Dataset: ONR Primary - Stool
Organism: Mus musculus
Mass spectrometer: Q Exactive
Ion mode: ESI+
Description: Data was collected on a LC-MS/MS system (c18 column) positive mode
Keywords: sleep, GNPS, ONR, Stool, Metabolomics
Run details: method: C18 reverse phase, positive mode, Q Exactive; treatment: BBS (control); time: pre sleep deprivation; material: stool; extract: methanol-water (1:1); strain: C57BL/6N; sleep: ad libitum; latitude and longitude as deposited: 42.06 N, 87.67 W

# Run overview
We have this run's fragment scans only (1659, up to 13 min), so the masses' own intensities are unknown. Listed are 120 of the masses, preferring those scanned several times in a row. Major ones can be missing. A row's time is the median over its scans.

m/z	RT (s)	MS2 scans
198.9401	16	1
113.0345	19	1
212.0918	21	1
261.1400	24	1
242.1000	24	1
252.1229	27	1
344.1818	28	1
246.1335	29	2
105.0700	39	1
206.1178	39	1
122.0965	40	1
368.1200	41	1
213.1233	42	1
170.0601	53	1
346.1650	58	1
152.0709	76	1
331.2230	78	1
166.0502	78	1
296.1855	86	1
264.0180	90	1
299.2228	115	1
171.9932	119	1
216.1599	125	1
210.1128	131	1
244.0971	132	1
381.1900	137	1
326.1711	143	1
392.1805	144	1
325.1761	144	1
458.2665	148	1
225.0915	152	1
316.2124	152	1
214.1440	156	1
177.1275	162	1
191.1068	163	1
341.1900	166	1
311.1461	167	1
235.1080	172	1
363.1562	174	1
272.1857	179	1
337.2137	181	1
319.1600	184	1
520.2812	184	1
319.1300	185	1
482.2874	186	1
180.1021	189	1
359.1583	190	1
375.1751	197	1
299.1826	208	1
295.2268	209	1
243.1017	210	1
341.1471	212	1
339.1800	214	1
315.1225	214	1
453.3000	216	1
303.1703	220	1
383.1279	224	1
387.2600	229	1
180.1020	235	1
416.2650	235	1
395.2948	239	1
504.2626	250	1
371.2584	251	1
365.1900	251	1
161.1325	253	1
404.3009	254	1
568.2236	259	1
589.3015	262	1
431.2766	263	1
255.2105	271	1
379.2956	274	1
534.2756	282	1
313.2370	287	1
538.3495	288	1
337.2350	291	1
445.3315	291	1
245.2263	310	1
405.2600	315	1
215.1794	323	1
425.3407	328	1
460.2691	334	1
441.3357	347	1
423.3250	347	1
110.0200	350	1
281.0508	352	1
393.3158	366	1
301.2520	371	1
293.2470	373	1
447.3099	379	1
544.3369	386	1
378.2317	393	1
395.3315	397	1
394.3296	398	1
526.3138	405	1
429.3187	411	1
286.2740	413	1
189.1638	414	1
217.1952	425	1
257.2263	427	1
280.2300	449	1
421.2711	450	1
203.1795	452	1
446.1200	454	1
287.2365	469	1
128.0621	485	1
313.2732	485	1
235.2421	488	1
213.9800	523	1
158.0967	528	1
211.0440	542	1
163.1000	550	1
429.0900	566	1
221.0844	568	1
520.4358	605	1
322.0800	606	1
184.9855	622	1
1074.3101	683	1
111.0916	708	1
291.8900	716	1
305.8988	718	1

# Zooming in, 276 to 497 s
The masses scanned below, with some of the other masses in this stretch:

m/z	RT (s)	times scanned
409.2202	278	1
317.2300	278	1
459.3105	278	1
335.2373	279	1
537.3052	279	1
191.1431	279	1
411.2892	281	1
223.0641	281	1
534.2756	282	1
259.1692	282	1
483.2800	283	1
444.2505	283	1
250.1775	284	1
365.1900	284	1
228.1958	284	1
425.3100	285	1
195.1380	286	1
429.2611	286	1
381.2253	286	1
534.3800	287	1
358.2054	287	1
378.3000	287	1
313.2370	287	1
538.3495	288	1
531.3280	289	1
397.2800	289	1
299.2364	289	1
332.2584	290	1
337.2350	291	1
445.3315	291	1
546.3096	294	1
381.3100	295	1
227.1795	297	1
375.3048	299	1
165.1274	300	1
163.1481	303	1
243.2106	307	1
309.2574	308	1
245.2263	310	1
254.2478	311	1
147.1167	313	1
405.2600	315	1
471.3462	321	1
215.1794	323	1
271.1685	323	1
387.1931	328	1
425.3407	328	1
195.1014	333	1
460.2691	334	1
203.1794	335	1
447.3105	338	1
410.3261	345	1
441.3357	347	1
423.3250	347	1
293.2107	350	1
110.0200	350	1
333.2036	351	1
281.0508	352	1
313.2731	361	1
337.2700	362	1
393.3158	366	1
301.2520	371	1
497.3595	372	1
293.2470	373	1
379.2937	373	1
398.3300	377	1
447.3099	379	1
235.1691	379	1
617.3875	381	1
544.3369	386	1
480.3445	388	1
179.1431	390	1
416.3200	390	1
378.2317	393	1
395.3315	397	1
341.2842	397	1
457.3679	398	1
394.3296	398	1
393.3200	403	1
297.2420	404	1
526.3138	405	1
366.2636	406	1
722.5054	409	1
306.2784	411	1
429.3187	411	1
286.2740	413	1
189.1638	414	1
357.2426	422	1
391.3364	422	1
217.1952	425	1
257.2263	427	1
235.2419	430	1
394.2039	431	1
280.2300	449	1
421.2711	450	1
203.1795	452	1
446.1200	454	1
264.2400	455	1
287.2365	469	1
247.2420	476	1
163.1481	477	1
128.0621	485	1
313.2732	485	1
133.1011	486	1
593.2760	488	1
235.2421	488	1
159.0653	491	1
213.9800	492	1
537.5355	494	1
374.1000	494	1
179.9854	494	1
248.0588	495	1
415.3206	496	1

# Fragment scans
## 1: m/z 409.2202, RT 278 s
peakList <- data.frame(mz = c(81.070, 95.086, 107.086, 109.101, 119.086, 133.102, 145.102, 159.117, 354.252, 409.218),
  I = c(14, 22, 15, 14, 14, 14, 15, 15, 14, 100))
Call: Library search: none. Formula candidates: C22H33O7+ 0.23. Small ions: 159.117 C12H15+, 145.102 C11H13+, 133.102 C10H13+, 119.086 C9H11+, 109.101 C8H13+, 107.086 C8H11+, 95.086 C7H11+, 81.070 C6H9+.

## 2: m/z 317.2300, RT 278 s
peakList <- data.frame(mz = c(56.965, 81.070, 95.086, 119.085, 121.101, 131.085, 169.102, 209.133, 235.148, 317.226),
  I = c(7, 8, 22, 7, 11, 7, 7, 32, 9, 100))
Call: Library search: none. No formula scored well. Small ions: 121.101 C9H13+, 119.085 C9H11+, 95.086 C7H11+, 81.070 C6H9+.

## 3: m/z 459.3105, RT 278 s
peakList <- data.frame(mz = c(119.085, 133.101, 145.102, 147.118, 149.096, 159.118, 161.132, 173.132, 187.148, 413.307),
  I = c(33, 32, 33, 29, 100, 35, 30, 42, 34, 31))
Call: Ion formula C28H43O5+; adduct and structure open. Confidence 1.00.
Peak formulas, by exact mass: 119.085: C9H11+; 133.101: C10H13+; 145.102: C11H13+; 147.118: C11H15+; 149.096: C10H13O+; 159.118: C12H15+; 161.132: C12H17+; 173.132: C13H17+; 187.148: C14H19+; 413.307: C27H41O3+ (loss of CH2O2)

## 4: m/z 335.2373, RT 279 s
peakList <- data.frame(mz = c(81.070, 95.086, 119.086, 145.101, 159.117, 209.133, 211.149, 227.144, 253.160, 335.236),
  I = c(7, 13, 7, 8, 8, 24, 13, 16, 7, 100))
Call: Best ion formula, uncertain: C24H31O+. Confidence 0.53.
Peak formulas, by exact mass: 81.070: C6H9+; 95.086: C7H11+; 119.086: C9H11+; 145.101: C11H13+; 159.117: C12H15+; 209.133: C16H17+; 211.149: C16H19+; 227.144: C16H19O+; 253.160: C18H21O+ (loss of C6H10); 335.236: C24H31O+ precursor

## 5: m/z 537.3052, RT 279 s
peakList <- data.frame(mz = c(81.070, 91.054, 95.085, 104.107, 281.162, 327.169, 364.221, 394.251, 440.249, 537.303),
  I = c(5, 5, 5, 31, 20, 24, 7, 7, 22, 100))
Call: Best ion formula, uncertain: C28H42N4NaO5+. Confidence 0.60.
Peak formulas, by exact mass: 81.070: C6H9+; 91.054: C7H7+; 95.085: C7H11+; 104.107: C5H14NO+; 327.169: C17H24N2NaO3+; 364.221: C17H31N3NaO4+; 537.303: C28H42N4NaO5+ precursor

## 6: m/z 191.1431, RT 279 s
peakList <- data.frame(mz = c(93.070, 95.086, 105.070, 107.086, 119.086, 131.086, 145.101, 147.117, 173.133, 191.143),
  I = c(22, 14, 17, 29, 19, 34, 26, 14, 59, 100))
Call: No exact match. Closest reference: b-Caryophyllene oxide, C=C1CCC2OC2(C)CCC2C1CC2(C)C ([M+H]+ 221.1900), shifted by -30.0470 (-C2H6). So [M+H]+ of C13H18O. The link is tentative.
Peak formulas, by exact mass: 93.070: C7H9+ (loss of C6H10O); 95.086: C7H11+ (loss of C6H8O); 105.070: C8H9+ (loss of C5H10O); 107.086: C8H11+ (loss of C5H8O); 119.086: C9H11+ (loss of C4H8O); 131.086: C10H11+ (loss of C3H8O); 145.101: C11H13+ (loss of C2H6O); 147.117: C11H15+ (loss of C2H4O); 173.133: C13H17+ (loss of H2O); 191.143: C13H19O+ precursor

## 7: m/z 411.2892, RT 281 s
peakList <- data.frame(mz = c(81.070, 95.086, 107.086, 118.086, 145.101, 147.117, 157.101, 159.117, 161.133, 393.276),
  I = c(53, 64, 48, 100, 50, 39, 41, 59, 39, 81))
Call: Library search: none. No formula scored well. Small ions: 161.133 C12H17+, 159.117 C12H15+, 157.101 C12H13+, 147.117 C11H15+, 145.101 C11H13+, 118.086 C5H12NO2+, 107.086 C8H11+, 95.086 C7H11+, 81.070 C6H9+.

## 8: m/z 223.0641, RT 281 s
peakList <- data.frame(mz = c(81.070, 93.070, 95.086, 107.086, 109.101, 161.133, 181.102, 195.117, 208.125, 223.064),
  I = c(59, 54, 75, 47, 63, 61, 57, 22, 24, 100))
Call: Likely inorganic or metal-containing ion. This scan alone may not settle the call. Confidence 0.73.

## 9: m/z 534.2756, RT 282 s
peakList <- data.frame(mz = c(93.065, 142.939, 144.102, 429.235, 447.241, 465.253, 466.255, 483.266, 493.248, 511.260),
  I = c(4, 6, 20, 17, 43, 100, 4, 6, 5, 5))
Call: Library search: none. Formula candidates: C29H41N3NaO3S+ 0.09. Small ions: 144.102 C7H14NO2+.

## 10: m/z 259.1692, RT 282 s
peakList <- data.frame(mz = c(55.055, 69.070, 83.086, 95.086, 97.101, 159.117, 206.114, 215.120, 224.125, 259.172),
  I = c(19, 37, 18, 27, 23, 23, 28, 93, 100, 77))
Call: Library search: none. No formula scored well. Small ions: 159.117 C12H15+, 97.101 C7H13+, 95.086 C7H11+, 83.086 C6H11+, 69.070 C5H9+, 55.055 C4H7+.

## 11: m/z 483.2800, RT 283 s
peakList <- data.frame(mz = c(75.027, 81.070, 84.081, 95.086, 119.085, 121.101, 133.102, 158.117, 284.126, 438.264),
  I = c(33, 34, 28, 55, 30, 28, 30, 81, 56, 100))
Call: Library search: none. No formula scored well. Small ions: 133.102 C10H13+, 121.101 C9H13+, 119.085 C9H11+, 95.086 C7H11+, 84.081 C5H10N+, 81.070 C6H9+.

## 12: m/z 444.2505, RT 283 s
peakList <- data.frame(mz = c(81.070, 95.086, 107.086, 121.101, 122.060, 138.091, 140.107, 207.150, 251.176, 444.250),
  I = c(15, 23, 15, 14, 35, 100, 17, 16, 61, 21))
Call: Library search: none. Formula candidates: C22H39NO6P+ 0.58. If right, neutral C22H38NO6P, [M+H]+. Assuming C22H39NO6P+: assigned ions: 251.176 C12H28O3P+, 140.107 C8H14NO+, 138.091 C8H12NO+, 122.060 C7H8NO+, 121.101 C9H13+, 107.086 C8H11+, 95.086 C7H11+, 81.070 C6H9+.

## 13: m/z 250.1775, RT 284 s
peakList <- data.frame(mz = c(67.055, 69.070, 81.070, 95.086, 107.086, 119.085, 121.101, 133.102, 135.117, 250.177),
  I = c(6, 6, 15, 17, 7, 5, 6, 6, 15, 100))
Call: Ion formula C13H25NNaO2+; adduct and structure open. Another ion of the same compound would help confirm this. Confidence 0.97.
Peak formulas, by exact mass: 67.055: C5H7+; 69.070: C5H9+; 81.070: C6H9+; 95.086: C7H11+; 107.086: C8H11+; 119.085: C9H11+; 121.101: C9H13+; 133.102: C10H13+; 135.117: C10H15+; 250.177: C13H25NNaO2+ precursor

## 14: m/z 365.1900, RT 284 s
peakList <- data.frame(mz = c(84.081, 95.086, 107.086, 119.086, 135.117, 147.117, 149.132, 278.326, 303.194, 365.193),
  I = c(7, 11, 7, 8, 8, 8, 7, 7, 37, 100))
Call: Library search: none. No formula scored well. Small ions: 149.132 C11H17+, 147.117 C11H15+, 135.117 C10H15+, 119.086 C9H11+, 107.086 C8H11+, 95.086 C7H11+, 84.081 C5H10N+.

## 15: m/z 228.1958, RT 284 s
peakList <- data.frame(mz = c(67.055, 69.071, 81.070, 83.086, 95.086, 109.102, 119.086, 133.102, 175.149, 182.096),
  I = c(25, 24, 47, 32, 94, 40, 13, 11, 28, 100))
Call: Ion formula C13H26NO2+; adduct and structure open. Confidence 1.00.
Peak formulas, by exact mass: 67.055: C5H7+; 69.071: C5H9+; 81.070: C6H9+; 83.086: C6H11+; 95.086: C7H11+; 109.102: C8H13+; 119.086: C9H11+; 133.102: C10H13+; 175.149: C13H19+ (loss of 2 H2O + NH3)

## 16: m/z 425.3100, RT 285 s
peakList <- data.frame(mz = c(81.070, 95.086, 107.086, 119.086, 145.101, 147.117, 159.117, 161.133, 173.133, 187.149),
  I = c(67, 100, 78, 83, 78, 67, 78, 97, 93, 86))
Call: Best ion formula, uncertain: C24H42NO5+. What was isolated is the M+1 isotope of that ion. Confidence 0.61.

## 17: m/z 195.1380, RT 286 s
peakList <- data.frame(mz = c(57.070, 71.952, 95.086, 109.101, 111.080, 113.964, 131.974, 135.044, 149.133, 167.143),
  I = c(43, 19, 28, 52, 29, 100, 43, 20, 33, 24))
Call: Likely formula C12H18O2 ([M+H]+, ion C12H19O2+). Confidence 0.73.
Peak formulas, by exact mass: 57.070: C4H9+; 95.086: C7H11+; 109.101: C8H13+ (loss of C4H6O2); 111.080: C7H11O+ (loss of C5H8O); 149.133: C11H17+ (loss of CH2O2); 167.143: C11H19O+ (loss of CO)

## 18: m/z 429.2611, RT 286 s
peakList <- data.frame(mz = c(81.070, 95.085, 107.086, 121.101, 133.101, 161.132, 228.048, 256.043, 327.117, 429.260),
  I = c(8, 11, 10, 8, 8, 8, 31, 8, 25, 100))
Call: Best ion formula, uncertain: C24H38NaO5+. Confidence 0.62.
Peak formulas, by exact mass: 81.070: C6H9+; 95.085: C7H11+; 107.086: C8H11+; 121.101: C9H13+; 133.101: C10H13+; 161.132: C12H17+; 429.260: C24H38NaO5+ precursor

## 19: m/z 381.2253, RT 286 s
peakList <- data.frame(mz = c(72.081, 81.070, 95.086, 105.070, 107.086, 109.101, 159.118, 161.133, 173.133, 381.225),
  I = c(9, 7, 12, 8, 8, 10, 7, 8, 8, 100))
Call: Best ion formula, uncertain: C19H34NaO6+. Another ion of the same compound would help confirm this. Confidence 0.82.
Peak formulas, by exact mass: 81.070: C6H9+; 95.086: C7H11+; 105.070: C8H9+; 107.086: C8H11+; 109.101: C8H13+; 159.118: C12H15+; 161.133: C12H17+; 173.133: C13H17+; 381.225: C19H34NaO6+ precursor

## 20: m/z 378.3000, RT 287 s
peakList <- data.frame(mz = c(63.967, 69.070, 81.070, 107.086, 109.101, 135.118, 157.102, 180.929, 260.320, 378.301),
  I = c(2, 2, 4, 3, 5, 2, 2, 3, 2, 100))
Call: Ion formula C23H40NO3+; adduct and structure open. Confidence 0.98.
Peak formulas, by exact mass: 69.070: C5H9+; 81.070: C6H9+; 107.086: C8H11+; 109.101: C8H13+; 135.118: C10H15+; 157.102: C12H13+; 378.301: C23H40NO3+ precursor

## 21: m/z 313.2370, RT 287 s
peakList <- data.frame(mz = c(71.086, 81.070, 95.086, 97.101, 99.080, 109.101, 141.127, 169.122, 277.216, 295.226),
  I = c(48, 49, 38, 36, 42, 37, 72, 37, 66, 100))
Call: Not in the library, but it fragments like FA 18:3;O offset by +18.0106 = +H2O. Ion formula C18H33O4+. The scaffold is a hypothesis.
Peak formulas, by exact mass: 71.086: C5H11+; 81.070: C6H9+; 95.086: C7H11+; 97.101: C7H13+; 99.080: C6H11O+; 109.101: C8H13+; 141.127: C9H17O+; 169.122: C10H17O2+; 277.216: C18H29O2+ (loss of 2 H2O); 295.226: C18H31O3+ (loss of H2O)

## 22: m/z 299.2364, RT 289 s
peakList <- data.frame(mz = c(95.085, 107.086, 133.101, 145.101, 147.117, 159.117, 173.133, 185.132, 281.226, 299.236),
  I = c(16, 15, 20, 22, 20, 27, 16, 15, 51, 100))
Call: Ion formula C21H31O+; adduct and structure open. Confidence 1.00.
Possible structures (probability): 5beta-pregnan-3,20-dione, CC(=O)C1CCC2C3CCC4CC(=O)CCC4(C)C3CCC12C as [M+H-H2O]+ 46%; CC(=O)C1CCC2C3C=CC4=CCCCC4(C)C3CCC12C as [M+H]+ 11%; none of these 43%
Peak formulas, by exact mass: 95.085: C7H11+; 107.086: C8H11+; 133.101: C10H13+; 145.101: C11H13+; 147.117: C11H15+; 159.117: C12H15+; 173.133: C13H17+; 185.132: C14H17+; 281.226: C21H29+ (loss of H2O); 299.236: C21H31O+ precursor

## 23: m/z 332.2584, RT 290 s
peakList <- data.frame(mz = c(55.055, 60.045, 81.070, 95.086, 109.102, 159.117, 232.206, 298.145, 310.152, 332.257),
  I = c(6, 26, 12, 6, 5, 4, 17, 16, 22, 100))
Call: Ion formula C21H34NO2+; adduct and structure open. Confidence 0.93.
Possible structures for C21H33NO2 [M+H]+ (probability): CC(=O)NC1CCC2C3CCC4CC(=O)CCC4(C)C3CCC12C (in silico) 6%; CC(=O)NC1CCC2(C)C(CCC3C4CCC(=O)C4(C)CCC32)C1 5%; C=C1CC23CCC4C(C)(NC(C)=O)CCCC4(C)C2CCC1(O)C3 3%; none of these 86%
Peak formulas, by exact mass: 55.055: C4H7+; 60.045: C2H6NO+; 81.070: C6H9+; 95.086: C7H11+; 109.102: C8H13+; 159.117: C12H15+; 232.206: C16H26N+; 332.257: C21H34NO2+ precursor

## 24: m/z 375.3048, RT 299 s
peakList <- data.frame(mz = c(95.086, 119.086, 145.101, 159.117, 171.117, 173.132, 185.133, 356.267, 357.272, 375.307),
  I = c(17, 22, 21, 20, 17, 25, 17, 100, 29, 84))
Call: Ion formula C28H39+; adduct and structure open. Another ion of the same compound would help confirm this. Confidence 0.97.
Peak formulas, by exact mass: 95.086: C7H11+; 119.086: C9H11+; 145.101: C11H13+; 159.117: C12H15+; 171.117: C13H15+; 173.132: C13H17+; 185.133: C14H17+; 375.307: C28H39+ precursor

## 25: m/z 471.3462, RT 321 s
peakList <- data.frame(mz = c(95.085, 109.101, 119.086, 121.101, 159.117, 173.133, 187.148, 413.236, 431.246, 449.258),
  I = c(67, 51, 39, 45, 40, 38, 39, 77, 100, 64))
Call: Likely formula C30H46O4 ([M+H]+, ion C30H47O4+). Confidence 0.85.
Possible structures for C30H46O4 [M+H]+ (probability): enoxolone, CC1(C(=O)O)CCC2(C)CCC3(C)C(=CC(=O)C4C5(C)CCC(O)C(C)(C)C5CCC43C)C2C1 15%; CC1(C)CCC2(C=O)CCC3(C)C(=CCC4C5(C)CC(O)C(O)C(C)(C=O)C5CCC43C)C2C1 5%; 11-Keto-beta-boswellic acid, CC1CCC2(C)CCC3(C)C(=CC(=O)C4C5(C)CCC(O)C(C)(C(=O)O)C5CCC43C)C2C1C 5%; Lippiolidolic acid, C=C(C)C1OC(=O)CC2(C)CCC3(C)C(CCC4C(C)(CCC(=O)O)C(C(=C)C)CCC43C)C12 4%; none of these 71%
Peak formulas, by exact mass: 95.085: C7H11+; 109.101: C8H13+; 119.086: C9H11+; 121.101: C9H13+; 159.117: C12H15+; 173.133: C13H17+; 187.148: C14H19+

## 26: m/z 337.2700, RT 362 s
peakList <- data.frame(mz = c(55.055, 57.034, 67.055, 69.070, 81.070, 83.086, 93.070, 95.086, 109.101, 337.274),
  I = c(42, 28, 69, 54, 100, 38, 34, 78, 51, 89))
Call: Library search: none. No formula scored well. Small ions: 109.101 C8H13+, 95.086 C7H11+, 93.070 C7H9+, 83.086 C6H11+, 81.070 C6H9+, 69.070 C5H9+, 67.055 C5H7+, 57.034 C3H5O+, 55.055 C4H7+.

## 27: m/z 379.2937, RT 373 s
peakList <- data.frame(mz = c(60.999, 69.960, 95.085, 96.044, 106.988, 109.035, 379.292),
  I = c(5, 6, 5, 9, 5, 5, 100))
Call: Best ion formula, uncertain: C20H40N2NaO3+. Another ion of the same compound would help confirm this.

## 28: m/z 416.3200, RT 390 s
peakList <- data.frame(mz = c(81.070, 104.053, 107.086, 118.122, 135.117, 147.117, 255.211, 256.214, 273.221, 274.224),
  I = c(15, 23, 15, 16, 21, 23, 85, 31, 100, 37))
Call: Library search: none. No formula scored well. Small ions: 147.117 C11H15+, 135.117 C10H15+, 118.122 C6H16NO+, 107.086 C8H11+, 81.070 C6H9+.

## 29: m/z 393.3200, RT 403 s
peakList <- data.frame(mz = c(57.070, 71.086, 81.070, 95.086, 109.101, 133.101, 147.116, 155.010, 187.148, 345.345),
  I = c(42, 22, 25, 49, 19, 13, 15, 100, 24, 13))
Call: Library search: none. No formula scored well. Small ions: 147.116 C11H15+, 133.101 C10H13+, 109.101 C8H13+, 95.086 C7H11+, 81.070 C6H9+, 71.086 C5H11+, 57.070 C4H9+.

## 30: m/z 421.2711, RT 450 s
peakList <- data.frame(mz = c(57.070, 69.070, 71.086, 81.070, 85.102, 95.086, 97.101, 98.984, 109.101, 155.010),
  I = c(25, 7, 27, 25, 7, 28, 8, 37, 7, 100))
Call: Best ion formula, uncertain: C21H42O6P+. Confidence 0.74.
Possible structures for C21H41O6P [M+H]+ (probability): CPA(18:0/0:0), CCCCCCCCCCCCCCCCCC(=O)OCC1COP(=O)(O)O1 41%; none of these 59%
Peak formulas, by exact mass: 57.070: C4H9+; 69.070: C5H9+; 71.086: C5H11+; 81.070: C6H9+; 85.102: C6H13+; 95.086: C7H11+; 97.101: C7H13+; 98.984: H4O4P+; 109.101: C8H13+; 155.010: C3H8O5P+

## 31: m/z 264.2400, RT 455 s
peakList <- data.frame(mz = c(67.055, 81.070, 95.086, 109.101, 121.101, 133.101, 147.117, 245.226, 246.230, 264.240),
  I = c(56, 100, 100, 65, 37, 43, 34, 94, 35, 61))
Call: Best ion formula, uncertain: C18H31O+. What was isolated is the M+1 isotope of that ion. Confidence 0.87.

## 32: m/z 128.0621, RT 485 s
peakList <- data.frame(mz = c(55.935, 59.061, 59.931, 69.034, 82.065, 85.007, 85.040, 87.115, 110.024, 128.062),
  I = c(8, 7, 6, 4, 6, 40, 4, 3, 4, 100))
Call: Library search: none. No formula scored well.

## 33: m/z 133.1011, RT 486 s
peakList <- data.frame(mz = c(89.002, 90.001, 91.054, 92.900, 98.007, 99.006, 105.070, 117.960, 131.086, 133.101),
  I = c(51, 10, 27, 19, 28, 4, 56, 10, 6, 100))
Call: Ion formula C10H13+; adduct and structure open.

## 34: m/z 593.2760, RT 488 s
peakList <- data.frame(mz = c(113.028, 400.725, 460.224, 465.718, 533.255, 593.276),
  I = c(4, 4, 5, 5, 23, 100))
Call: Best ion formula, uncertain: C35H37N4O5+. Confidence 0.66.
Peak formulas, by exact mass: 460.224: C27H30N3O4+; 533.255: C33H33N4O3+ (loss of C2H4O2); 593.276: C35H37N4O5+ precursor

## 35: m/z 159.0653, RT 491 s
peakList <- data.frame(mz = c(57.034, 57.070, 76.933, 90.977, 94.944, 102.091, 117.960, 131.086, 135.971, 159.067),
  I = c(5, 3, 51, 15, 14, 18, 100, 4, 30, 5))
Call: Likely inorganic or metal-containing ion. This scan alone may not settle the call. Confidence 0.78.

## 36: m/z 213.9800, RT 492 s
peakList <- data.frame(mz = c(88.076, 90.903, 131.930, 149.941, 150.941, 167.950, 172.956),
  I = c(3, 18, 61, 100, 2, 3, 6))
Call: Likely inorganic or metal-containing ion. Confidence 0.80.

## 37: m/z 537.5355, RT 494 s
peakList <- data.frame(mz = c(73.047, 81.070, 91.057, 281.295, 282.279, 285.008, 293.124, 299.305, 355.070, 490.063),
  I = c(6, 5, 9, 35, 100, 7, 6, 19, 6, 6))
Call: [M+H]+ of C34H68N2O2; probably N-[2-(hexadecanoylamino)ethyl]hexadecanamide, CCCCCCCCCCCCCCCC(=O)NCCNC(=O)CCCCCCCCCCCCCCC or a near isomer. Confidence 0.70.
Peak formulas, by exact mass: 81.070: C6H9+; 281.295: C18H37N2+; 282.279: C18H36NO+; 299.305: C18H39N2O+

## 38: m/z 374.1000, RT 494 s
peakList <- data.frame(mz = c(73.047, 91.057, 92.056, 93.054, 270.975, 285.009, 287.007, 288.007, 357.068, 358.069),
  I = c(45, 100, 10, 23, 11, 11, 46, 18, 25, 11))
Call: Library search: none. No formula scored well. Small ions: 93.054 C3H9O3+.

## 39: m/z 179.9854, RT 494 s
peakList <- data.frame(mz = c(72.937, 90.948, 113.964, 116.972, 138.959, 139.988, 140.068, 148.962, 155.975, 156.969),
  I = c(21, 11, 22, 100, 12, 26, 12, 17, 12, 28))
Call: Likely iron adduct ion: FeC5H6N3O+. Confidence 0.97.

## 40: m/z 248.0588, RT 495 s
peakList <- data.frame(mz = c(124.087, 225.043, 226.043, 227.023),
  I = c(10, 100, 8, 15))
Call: Likely siloxane background ion. Confidence 0.95.

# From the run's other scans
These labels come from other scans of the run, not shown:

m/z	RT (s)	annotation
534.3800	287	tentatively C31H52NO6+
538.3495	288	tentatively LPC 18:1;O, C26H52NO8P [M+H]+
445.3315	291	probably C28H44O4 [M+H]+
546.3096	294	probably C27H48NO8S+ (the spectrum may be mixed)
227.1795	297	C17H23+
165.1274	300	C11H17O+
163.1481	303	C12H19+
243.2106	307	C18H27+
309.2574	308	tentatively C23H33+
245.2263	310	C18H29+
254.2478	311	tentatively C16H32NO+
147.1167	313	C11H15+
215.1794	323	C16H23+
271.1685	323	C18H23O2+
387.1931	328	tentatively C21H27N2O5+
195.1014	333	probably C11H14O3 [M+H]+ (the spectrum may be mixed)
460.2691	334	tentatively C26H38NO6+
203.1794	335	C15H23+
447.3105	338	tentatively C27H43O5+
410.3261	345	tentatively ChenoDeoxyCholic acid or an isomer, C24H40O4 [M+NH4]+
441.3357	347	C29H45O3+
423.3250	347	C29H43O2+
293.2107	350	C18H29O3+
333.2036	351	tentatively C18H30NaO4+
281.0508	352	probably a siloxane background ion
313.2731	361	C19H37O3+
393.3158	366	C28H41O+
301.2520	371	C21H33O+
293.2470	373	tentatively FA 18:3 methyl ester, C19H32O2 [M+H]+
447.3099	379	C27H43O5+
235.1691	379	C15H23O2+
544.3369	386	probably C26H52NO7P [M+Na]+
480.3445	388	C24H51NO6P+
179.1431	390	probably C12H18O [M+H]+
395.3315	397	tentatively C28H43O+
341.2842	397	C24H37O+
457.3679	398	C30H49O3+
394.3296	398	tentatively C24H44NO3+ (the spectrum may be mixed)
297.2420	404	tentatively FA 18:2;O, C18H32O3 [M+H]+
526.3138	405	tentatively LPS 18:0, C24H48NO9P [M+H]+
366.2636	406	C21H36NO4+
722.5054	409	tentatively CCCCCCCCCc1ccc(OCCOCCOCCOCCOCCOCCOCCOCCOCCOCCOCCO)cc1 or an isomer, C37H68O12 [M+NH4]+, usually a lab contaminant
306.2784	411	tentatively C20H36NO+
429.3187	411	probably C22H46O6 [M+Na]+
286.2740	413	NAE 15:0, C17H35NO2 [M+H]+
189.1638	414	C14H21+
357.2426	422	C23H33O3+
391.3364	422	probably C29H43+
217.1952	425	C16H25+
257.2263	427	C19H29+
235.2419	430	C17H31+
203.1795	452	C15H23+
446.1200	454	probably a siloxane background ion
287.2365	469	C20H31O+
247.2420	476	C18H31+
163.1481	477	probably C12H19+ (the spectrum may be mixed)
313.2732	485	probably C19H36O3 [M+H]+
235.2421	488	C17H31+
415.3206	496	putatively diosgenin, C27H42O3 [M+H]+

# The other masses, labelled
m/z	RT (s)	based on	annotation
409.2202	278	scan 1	unlabelled
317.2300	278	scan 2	unlabelled
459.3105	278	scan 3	C28H43O5+
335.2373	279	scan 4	tentatively C24H31O+
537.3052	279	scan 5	tentatively C28H42N4NaO5+
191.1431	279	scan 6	probably C13H18O [M+H]+
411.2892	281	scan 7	unlabelled
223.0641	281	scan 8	probably an inorganic or metal-containing ion
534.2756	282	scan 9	unlabelled
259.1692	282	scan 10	unlabelled
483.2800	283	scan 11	unlabelled
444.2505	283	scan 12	unlabelled
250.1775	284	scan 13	probably C13H25NNaO2+
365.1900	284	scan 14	unlabelled
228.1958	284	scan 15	C13H26NO2+
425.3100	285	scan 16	perhaps an isotope peak of C24H42NO5+
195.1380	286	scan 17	probably C12H18O2 [M+H]+
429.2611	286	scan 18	tentatively C24H38NaO5+
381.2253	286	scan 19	tentatively C19H34NaO6+
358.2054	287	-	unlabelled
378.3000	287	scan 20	C23H40NO3+
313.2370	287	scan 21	C18H33O4+
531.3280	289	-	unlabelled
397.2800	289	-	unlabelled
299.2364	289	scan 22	C21H31O+
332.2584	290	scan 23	C21H34NO2+
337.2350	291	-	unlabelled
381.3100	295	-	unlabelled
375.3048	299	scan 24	probably C28H39+
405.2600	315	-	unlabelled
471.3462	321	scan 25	probably C30H46O4 [M+H]+
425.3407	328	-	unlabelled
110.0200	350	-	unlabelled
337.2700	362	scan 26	unlabelled
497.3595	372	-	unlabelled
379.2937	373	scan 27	tentatively C20H40N2NaO3+
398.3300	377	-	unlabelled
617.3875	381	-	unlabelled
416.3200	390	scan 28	unlabelled
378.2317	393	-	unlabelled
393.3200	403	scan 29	unlabelled
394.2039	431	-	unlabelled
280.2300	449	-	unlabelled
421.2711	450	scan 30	tentatively C21H42O6P+
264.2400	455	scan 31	perhaps an isotope peak of C18H31O+
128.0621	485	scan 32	unlabelled
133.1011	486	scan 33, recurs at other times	probably C10H13+ (perhaps background, or a peak's tail)
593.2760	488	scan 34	tentatively C35H37N4O5+
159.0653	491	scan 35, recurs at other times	probably an inorganic or metal-containing ion (perhaps background, or a peak's tail)
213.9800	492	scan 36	probably an inorganic or metal-containing ion
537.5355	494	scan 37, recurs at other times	likely N-[2-(hexadecanoylamino)ethyl]hexadecanamide or an isomer, C34H68N2O2 [M+H]+, usually a lab contaminant (perhaps background, or a peak's tail)
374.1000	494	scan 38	unlabelled
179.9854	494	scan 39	probably an iron adduct ion
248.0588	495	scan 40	probably a siloxane background ion